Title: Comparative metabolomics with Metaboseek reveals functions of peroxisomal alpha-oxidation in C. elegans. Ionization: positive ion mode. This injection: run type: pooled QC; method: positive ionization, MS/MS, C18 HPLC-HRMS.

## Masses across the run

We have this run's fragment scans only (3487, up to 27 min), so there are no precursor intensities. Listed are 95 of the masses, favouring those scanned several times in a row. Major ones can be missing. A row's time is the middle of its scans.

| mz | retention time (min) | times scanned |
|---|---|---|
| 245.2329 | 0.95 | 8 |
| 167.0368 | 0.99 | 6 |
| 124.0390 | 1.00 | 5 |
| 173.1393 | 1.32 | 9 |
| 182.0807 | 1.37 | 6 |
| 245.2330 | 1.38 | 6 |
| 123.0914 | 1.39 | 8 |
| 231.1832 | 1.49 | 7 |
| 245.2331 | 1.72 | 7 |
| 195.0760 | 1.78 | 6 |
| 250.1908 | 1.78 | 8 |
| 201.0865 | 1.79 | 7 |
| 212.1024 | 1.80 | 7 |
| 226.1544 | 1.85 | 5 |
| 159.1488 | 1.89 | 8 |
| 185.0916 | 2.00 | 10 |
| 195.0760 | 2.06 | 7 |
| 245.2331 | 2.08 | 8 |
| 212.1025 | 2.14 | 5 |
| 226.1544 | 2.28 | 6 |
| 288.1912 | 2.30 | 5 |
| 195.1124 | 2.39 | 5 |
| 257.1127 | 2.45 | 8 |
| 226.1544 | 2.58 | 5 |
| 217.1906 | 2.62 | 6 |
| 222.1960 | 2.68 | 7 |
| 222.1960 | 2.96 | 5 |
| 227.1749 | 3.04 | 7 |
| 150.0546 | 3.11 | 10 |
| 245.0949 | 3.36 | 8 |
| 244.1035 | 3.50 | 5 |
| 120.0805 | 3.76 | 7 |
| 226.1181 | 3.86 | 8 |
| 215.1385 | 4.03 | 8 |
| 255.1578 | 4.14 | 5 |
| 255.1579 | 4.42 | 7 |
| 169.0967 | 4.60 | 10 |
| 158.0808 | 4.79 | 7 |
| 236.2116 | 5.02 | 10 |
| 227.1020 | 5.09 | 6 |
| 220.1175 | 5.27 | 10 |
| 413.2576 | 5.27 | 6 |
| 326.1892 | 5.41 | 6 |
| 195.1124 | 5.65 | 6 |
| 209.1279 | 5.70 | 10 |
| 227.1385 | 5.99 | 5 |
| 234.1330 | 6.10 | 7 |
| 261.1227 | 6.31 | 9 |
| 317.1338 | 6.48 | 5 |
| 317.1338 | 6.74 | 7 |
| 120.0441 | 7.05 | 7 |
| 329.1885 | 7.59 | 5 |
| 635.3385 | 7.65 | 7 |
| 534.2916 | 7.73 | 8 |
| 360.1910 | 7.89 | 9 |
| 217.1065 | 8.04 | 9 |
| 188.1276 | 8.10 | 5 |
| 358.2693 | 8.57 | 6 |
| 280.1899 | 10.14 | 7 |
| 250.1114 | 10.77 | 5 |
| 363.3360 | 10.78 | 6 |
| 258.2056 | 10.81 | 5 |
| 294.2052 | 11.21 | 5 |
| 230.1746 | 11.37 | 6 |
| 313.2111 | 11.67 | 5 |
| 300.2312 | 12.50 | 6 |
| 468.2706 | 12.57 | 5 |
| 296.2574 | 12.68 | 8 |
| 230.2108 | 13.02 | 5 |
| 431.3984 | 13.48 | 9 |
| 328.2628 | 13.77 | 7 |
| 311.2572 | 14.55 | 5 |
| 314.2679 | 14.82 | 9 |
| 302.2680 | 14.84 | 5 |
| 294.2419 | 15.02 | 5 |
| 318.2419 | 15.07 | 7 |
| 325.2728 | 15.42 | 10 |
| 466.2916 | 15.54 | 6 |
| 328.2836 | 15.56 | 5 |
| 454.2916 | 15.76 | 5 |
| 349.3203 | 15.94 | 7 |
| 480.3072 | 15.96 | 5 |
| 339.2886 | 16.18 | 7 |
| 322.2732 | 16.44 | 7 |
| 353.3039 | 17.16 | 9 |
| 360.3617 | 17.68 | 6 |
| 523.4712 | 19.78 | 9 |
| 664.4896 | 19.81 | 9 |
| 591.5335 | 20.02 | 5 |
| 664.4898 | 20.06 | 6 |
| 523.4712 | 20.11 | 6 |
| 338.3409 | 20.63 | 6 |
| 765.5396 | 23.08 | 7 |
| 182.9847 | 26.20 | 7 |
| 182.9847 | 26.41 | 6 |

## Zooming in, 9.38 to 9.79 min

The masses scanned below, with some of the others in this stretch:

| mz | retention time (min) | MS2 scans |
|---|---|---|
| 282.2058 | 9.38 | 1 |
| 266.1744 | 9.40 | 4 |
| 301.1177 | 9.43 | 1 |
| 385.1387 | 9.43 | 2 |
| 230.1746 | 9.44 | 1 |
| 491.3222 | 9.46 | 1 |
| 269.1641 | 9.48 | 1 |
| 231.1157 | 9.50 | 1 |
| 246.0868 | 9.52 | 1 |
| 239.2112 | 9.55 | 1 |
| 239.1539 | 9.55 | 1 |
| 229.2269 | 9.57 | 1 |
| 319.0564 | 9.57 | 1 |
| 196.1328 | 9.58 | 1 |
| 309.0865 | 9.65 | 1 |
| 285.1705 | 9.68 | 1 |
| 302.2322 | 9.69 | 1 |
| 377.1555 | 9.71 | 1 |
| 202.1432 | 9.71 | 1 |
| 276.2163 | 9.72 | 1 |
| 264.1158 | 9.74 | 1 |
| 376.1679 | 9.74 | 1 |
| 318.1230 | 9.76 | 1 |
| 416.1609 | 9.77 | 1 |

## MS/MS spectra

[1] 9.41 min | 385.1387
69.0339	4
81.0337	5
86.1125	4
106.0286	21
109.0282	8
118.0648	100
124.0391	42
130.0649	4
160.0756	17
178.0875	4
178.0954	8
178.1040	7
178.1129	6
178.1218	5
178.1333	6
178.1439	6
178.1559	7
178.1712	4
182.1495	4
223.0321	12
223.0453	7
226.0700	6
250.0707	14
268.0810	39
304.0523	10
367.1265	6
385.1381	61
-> [M+H]+ of C20H20N2O6; best candidate, uncertain: O=C(OCC1OC(n2ccc3ccccc32)C(O)C(O)C1O)c1cccnc1.
Annotated peaks:
  385.1381 = C20H21N2O6+ precursor
  268.0810 = C12H14NO6+
  250.0707 = C12H12NO5+
  226.0700 = C10H12NO5+
  178.1218 = C11H16NO+
  160.0756 = C10H10NO+
  130.0649 = C9H8N+
  124.0391 = C6H6NO2+
  118.0648 = C8H8N+
  109.0282 = C6H5O2+
  106.0286 = C6H4NO+
  81.0337 = C5H5O+
Chance of each structure for C20H20N2O6 [M+H]+:
  O=C(OCC1OC(n2ccc3ccccc32)C(O)C(O)C1O)c1cccnc1 (64%)
  something else (36%)

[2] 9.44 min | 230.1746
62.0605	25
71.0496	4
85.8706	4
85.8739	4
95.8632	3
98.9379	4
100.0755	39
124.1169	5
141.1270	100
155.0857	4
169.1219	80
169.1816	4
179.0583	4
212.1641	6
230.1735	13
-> Likely formula C12H23NO3 ([M+H]+, ion C12H24NO3+).
Annotated peaks:
  230.1735 = C12H24NO3+ precursor
  212.1641 = C12H22NO2+
  169.1219 = C10H17O2+
  141.1270 = C9H17O+
  100.0755 = C5H10NO+
  62.0605 = C2H8NO+

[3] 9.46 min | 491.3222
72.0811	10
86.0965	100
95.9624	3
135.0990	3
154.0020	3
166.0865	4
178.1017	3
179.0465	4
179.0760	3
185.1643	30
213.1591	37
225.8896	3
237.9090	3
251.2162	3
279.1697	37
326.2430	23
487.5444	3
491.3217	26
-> Likely formula C26H42N4O5 ([M+H]+, ion C26H43N4O5+). Likely class: Polypeptides.
Annotated peaks:
  491.3217 = C26H43N4O5+ precursor
  326.2430 = C17H32N3O3+
  279.1697 = C15H23N2O3+
  213.1591 = C11H21N2O2+
  185.1643 = C10H21N2O+
  86.0965 = C5H12N+
  72.0811 = C4H10N+
Chance of each structure for C26H42N4O5 [M+H]+:
  CC(C)CC(N)C(=O)NC(C(=O)NC(CC(C)C)C(=O)NC(Cc1ccccc1)C(=O)O)C(C)C (in silico) (6%)
  CC(C)CC(N)C(=O)NC(CC(C)C)C(=O)NC(C(=O)NC(Cc1ccccc1)C(=O)O)C(C)C (5%)
  something else (89%)

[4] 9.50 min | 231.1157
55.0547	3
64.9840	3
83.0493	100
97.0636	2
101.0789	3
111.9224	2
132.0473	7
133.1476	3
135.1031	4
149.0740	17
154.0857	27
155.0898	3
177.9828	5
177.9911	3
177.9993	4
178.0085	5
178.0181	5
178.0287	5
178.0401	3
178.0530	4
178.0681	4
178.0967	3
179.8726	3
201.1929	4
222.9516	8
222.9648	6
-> Tentative composition C10H19N2O2S+. This spectrum alone may not be enough to confirm it.
Annotated peaks:
  154.0857 = C8H12NO2+
  149.0740 = C5H13N2OS+
  132.0473 = C5H10NOS+
  83.0493 = C5H7O+

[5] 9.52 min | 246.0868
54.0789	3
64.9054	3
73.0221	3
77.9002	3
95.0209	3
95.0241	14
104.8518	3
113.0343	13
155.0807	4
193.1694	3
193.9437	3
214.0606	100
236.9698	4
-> Likely formula C12H11N3O3 ([M+H]+, ion C12H12N3O3+).
Annotated peaks:
  214.0606 = C11H8N3O2+
  113.0343 = C4H5N2O2+
  95.0241 = C4H3N2O+

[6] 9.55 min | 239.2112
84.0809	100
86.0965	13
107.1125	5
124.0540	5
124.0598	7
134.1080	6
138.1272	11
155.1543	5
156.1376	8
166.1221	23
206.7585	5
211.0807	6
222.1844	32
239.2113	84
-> The ion is C14H27N2O+.
Annotated peaks:
  239.2113 = C14H27N2O+ precursor
  222.1844 = C14H24NO+
  166.1221 = C10H16NO+
  156.1376 = C9H18NO+
  155.1543 = C9H19N2+
  138.1272 = C9H16N+
  86.0965 = C5H12N+
  84.0809 = C5H10N+

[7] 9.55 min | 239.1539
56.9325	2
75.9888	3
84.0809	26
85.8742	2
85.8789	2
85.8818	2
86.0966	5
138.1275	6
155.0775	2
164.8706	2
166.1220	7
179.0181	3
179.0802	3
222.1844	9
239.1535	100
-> Tentative composition C16H19N2+.

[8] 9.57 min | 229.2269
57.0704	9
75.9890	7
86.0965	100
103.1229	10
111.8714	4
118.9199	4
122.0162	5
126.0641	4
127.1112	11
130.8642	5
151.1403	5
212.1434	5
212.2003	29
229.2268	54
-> C13H28N2O, [M+H]+, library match (level 2). SMILES CCCCCCCC(=O)NCCCCCN Isomers are not excluded.
Annotated peaks:
  229.2268 = C13H29N2O+ precursor
  212.2003 = C13H26NO+
  127.1112 = C8H15O+
  103.1229 = C5H15N2+
  86.0965 = C5H12N+
  57.0704 = C4H9+

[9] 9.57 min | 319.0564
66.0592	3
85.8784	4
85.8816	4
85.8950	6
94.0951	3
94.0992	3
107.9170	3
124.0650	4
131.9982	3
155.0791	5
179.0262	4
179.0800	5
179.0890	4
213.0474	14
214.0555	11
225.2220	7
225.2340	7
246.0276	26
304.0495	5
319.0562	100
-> Tentative formulas, best first: C15H15N2O2S2+, score 0.12.

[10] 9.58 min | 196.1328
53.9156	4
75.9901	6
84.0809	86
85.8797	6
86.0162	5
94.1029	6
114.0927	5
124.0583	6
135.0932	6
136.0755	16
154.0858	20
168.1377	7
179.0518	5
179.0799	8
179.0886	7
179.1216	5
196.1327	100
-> The ion is C11H18NO2+.
Annotated peaks:
  196.1327 = C11H18NO2+ precursor
  168.1377 = C10H18NO+
  154.0858 = C8H12NO2+
  136.0755 = C8H10NO+
  84.0809 = C5H10N+

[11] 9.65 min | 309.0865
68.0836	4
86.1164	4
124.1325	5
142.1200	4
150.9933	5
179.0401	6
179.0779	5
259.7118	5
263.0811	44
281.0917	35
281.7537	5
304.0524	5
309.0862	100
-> Likely formula C17H12N2O4 ([M+H]+, ion C17H13N2O4+).
Annotated peaks:
  309.0862 = C17H13N2O4+ precursor
  281.0917 = C16H13N2O3+
  263.0811 = C16H11N2O2+
Chance of each structure for C17H12N2O4 [M+H]+:
  Flazin, O=C(O)c1cc2c([nH]c3ccccc32)c(-c2ccc(CO)o2)n1 (36%)
  something else (64%)

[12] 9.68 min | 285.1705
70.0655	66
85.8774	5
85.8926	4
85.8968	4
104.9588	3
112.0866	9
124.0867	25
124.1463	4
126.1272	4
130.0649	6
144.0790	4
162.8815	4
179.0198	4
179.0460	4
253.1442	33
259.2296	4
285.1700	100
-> Losses from the precursor: CH4O to 253.1442. Tentative formulas, best first: C16H21N4O+, score 0.82. The first would be C16H20N4O as [M+H]+. Assuming C16H21N4O+: fragments: 253.1442 C15H17N4+, 130.0649 C9H8N+, 126.1272 C8H16N+, 124.0867 C6H10N3+, 112.0866 C5H10N3+, 70.0655 C4H8N+.

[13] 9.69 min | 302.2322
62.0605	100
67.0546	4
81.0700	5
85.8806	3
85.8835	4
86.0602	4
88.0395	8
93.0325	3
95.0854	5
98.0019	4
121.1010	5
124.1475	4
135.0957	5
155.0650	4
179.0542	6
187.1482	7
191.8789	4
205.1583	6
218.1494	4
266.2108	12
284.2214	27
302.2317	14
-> Likely formula C16H31NO4 ([M+H]+, ion C16H32NO4+).
Annotated peaks:
  302.2317 = C16H32NO4+ precursor
  284.2214 = C16H30NO3+
  266.2108 = C16H28NO2+
  205.1583 = C14H21O+
  187.1482 = C14H19+
  121.1010 = C9H13+
  95.0854 = C7H11+
  88.0395 = C3H6NO2+
  81.0700 = C6H9+
  62.0605 = C2H8NO+

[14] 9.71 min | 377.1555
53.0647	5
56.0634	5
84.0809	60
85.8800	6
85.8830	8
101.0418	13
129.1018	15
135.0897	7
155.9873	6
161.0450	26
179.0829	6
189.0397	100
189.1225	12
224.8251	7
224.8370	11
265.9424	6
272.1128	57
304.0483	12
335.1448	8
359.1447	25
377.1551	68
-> Likely formula C16H28N2O4S2 ([M+H]+, ion C16H29N2O4S2+).
Annotated peaks:
  377.1551 = C16H29N2O4S2+ precursor
  359.1447 = C16H27N2O3S2+
  335.1448 = C14H27N2O3S2+
  272.1128 = C13H22NOS2+
  189.1225 = C8H17N2O3+
  189.0397 = C8H13OS2+
  161.0450 = C7H13S2+
  129.1018 = C6H13N2O+
  101.0418 = C5H9S+
  84.0809 = C5H10N+
Chance of each structure for C16H28N2O4S2 [M+H]+:
  CC(=O)NC(CCCCNC(=O)CCCCC1CCSS1)C(=O)O (in silico) (22%)
  something else (78%)

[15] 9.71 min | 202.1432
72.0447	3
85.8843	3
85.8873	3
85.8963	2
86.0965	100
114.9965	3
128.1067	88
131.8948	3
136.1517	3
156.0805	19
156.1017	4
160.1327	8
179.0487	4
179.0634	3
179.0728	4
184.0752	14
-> Likely formula C10H19NO3 ([M+H]+, ion C10H20NO3+). Likely class: Carboxylic acids and derivatives.
Annotated peaks:
  160.1327 = C8H18NO2+
  128.1067 = C7H14NO+
  86.0965 = C5H12N+
Chance of each structure for C10H19NO3 [M+H]+:
  ethyl (2S)-2-acetamido-4-methylpentanoate, CCOC(=O)C(CC(C)C)NC(C)=O (25%)
  ethyl (2S,3S)-2-acetamido-3-methylpentanoate, CCOC(=O)C(NC(C)=O)C(C)CC (3%)
  something else (72%)

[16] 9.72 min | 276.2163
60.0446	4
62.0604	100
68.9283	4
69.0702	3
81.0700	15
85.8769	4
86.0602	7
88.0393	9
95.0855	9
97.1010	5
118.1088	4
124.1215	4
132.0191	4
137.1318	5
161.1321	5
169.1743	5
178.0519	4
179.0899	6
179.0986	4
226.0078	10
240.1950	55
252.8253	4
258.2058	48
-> Likely formula C14H29NO4 ([M+H]+, ion C14H30NO4+).
Annotated peaks:
  258.2058 = C14H28NO3+
  240.1950 = C14H26NO2+
  161.1321 = C12H17+
  137.1318 = C10H17+
  97.1010 = C7H13+
  95.0855 = C7H11+
  88.0393 = C3H6NO2+
  86.0602 = C4H8NO+
  81.0700 = C6H9+
  62.0604 = C2H8NO+

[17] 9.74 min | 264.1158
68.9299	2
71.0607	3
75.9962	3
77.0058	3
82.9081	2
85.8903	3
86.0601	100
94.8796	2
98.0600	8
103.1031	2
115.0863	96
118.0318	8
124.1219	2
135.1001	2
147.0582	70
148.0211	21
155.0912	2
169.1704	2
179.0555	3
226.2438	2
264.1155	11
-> Tentative formulas, best first: C13H18N3OS+, score 0.87. The first would be C13H17N3OS as [M+H]+. Assuming C13H18N3OS+: fragment formulas: 148.0211 C8H6NS+, 147.0582 C5H11N2OS+, 118.0318 C4H8NOS+, 115.0863 C5H11N2O+, 98.0600 C5H8NO+, 86.0601 C4H8NO+.

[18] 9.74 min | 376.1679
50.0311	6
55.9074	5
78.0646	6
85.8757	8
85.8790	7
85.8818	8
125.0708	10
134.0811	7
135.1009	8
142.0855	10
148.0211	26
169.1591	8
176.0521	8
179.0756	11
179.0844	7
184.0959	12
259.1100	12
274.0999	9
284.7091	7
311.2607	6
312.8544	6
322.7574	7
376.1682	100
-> Tentative formulas, best first: C19H26N3O3S+, score 0.56. The first would be C19H25N3O3S as [M+H]+. Assuming C19H26N3O3S+: assigned ions: 274.0999 C14H16N3OS+, 259.1100 C11H19N2O3S+, 184.0959 C9H14NO3+, 176.0521 C10H10NS+, 169.1591 C11H21O+, 148.0211 C8H6NS+, 142.0855 C7H12NO2+, 135.1009 C6H15O3+, 134.0811 C5H12NO3+, 125.0708 C6H9N2O+.

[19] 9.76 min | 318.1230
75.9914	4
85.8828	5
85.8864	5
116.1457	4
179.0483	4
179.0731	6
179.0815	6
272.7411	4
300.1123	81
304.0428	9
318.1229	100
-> Tentative composition C19H16N3O2+.
Annotated peaks:
  318.1229 = C19H16N3O2+ precursor
  300.1123 = C19H14N3O+
  179.0815 = C9H11N2O2+
  179.0483 = C13H7O+

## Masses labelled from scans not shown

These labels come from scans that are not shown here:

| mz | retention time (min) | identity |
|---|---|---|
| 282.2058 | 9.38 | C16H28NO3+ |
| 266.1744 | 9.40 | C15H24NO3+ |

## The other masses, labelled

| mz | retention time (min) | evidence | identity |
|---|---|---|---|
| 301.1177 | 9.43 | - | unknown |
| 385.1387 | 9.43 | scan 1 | tentatively O=C(OCC1OC(n2ccc3ccccc32)C(O)C(O)C1O)c1cccnc1, C20H20N2O6 [M+H]+ |
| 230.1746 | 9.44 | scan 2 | probably C12H23NO3 [M+H]+ |
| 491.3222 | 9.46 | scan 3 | probably C26H42N4O5 [M+H]+ |
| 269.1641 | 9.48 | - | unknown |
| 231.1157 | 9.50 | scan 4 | tentatively C10H19N2O2S+ |
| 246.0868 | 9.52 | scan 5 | probably C12H11N3O3 [M+H]+ |
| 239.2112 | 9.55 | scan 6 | C14H27N2O+ |
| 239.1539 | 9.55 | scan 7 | tentatively C16H19N2+ |
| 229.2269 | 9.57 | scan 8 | putatively CCCCCCCC(=O)NCCCCCN, C13H28N2O [M+H]+ |
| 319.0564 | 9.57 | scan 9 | unknown |
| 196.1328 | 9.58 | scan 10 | C11H18NO2+ |
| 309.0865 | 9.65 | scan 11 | probably C17H12N2O4 [M+H]+ |
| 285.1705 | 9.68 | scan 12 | unknown |
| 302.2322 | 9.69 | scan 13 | probably C16H31NO4 [M+H]+ |
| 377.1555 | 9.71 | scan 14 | probably C16H28N2O4S2 [M+H]+ |
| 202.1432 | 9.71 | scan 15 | probably C10H19NO3 [M+H]+ |
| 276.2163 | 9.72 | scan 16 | probably C14H29NO4 [M+H]+ |
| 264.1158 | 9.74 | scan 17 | unknown |
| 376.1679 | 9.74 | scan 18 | unknown |
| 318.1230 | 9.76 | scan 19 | tentatively C19H16N3O2+ |
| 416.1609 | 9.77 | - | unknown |